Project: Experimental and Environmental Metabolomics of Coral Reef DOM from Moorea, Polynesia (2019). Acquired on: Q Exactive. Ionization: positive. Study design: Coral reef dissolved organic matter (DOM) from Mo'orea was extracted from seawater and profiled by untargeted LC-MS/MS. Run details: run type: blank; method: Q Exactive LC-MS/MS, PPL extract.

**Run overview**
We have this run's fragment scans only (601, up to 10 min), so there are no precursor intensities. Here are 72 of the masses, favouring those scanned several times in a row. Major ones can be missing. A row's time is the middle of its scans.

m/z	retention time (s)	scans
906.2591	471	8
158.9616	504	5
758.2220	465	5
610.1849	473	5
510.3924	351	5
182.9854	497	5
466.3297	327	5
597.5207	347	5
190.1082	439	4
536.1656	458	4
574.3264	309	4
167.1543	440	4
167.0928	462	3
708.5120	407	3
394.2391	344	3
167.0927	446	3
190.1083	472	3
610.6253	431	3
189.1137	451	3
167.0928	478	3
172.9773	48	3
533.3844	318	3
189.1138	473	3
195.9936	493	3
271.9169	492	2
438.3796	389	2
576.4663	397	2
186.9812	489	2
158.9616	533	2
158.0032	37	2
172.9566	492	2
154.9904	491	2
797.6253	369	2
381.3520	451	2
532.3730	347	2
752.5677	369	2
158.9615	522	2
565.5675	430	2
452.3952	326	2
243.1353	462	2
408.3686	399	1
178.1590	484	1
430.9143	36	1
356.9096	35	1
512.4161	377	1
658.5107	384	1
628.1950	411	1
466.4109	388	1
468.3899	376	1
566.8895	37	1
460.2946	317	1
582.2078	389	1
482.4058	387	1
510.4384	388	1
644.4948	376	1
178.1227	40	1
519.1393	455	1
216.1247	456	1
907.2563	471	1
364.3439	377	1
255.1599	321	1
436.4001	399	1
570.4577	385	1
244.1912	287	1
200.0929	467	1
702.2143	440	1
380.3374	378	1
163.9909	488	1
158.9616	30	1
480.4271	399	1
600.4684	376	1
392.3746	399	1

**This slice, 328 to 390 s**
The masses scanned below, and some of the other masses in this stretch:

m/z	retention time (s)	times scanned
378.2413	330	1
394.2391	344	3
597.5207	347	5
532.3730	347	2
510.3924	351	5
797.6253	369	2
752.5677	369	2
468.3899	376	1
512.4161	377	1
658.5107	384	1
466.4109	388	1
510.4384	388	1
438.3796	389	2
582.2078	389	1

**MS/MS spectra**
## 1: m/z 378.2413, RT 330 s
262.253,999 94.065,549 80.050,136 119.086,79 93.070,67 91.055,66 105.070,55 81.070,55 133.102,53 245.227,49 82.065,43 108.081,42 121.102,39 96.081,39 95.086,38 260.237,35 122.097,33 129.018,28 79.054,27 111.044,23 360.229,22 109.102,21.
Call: Composition C18H37NO5P+; not identified further. Much of the strong signal is not assigned to this ion.

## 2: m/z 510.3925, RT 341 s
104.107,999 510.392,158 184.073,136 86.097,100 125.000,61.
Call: Likely the lipid LPC O-18:0 (C26H56NO6P, [M+H]+).
Annotated peaks:
m/z 86.097 C5H12N+
m/z 104.107 C5H14NO+
m/z 125.000 C2H6O4P+
m/z 184.073 C5H15NO4P+
m/z 510.392 C26H57NO6P+ (precursor)

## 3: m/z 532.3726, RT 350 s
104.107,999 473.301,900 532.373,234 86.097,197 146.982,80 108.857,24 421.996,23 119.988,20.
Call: Appears at about the same time as scan 2, and the two masses fit one molecule, C26H56NO6P, as [M+H]+ there and [M+Na]+ here. Likely the lipid LPC O-18:0 (C26H56NO6P, [M+Na]+).
Annotated peaks:
m/z 86.097 C5H12N+
m/z 104.107 C5H14NO+
m/z 146.982 C2H5NaO4P+
m/z 473.301 C23H47NaO6P+ (C3H9N lost)
m/z 532.373 C26H56NNaO6P+ (precursor)

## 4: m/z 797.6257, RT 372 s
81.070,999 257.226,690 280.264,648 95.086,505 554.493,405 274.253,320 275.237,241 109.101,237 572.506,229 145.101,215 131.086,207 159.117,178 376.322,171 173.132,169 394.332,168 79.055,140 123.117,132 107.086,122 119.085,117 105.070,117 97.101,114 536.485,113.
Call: By mass alone: 173.132 C13H17+, 159.117 C12H15+, 145.101 C11H13+, 131.086 C10H11+, 123.117 C9H15+, 119.085 C9H11+, 109.101 C8H13+, 107.086 C8H11+, 105.070 C8H9+, 97.101 C7H13+, 95.086 C7H11+, 81.070 C6H9+, 79.055 C6H7+.

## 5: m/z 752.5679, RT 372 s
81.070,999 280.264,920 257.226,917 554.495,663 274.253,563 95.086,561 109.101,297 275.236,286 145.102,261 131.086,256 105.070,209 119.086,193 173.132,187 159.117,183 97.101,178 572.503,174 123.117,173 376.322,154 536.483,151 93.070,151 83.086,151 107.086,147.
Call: Likely the lipid HexCer 37:4;O3 (C43H77NO9, [M+H]+).
Annotated peaks:
m/z 81.070 C6H9+
m/z 83.086 C6H11+
m/z 93.070 C7H9+
m/z 95.086 C7H11+
m/z 97.101 C7H13+
m/z 105.070 C8H9+
m/z 107.086 C8H11+
m/z 109.101 C8H13+
m/z 119.086 C9H11+
m/z 123.117 C9H15+
m/z 131.086 C10H11+
m/z 145.102 C11H13+
m/z 159.117 C12H15+
m/z 173.132 C13H17+
m/z 257.226 C19H29+
m/z 274.253 C19H32N+
m/z 275.236 C19H31O+
m/z 280.264 C18H34NO+
m/z 376.322 C24H42NO2+
m/z 554.495 C37H64NO2+ (C6H14O7 lost)
m/z 572.503 C37H66NO3+ (C6H12O6 lost)

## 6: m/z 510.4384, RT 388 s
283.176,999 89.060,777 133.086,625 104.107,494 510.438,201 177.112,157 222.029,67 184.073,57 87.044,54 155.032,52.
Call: Best ion formula, uncertain: C27H60NO7+. This scan alone may not settle the call.
Annotated peaks:
m/z 87.044 C4H7O2+
m/z 283.176 C12H27O7+
m/z 510.438 C27H60NO7+ (precursor)

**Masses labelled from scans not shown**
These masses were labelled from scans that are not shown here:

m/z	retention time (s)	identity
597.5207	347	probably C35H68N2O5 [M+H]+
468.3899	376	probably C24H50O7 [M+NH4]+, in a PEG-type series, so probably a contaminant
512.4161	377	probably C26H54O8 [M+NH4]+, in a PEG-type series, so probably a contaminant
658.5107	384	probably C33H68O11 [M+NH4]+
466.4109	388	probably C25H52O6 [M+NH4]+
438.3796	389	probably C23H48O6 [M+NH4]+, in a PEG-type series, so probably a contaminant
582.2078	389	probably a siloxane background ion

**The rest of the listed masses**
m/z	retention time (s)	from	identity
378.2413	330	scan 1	probably C18H37NO5P+ (the spectrum may be mixed)
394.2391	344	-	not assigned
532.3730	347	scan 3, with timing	probably [M+Na]+ of the molecule that gives 510.3924 (likely LPC O-18:0)
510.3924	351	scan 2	likely LPC O-18:0, C26H56NO6P [M+H]+
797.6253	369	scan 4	not assigned
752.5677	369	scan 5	likely HexCer 37:4;O3, C43H77NO9 [M+H]+
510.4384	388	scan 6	tentatively C27H60NO7+

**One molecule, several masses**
- At 351 s, 2 masses probably come from one molecule, likely LPC O-18:0 (C26H56NO6P): 510.3924 [M+H]+ and 532.3730 [M+Na]+.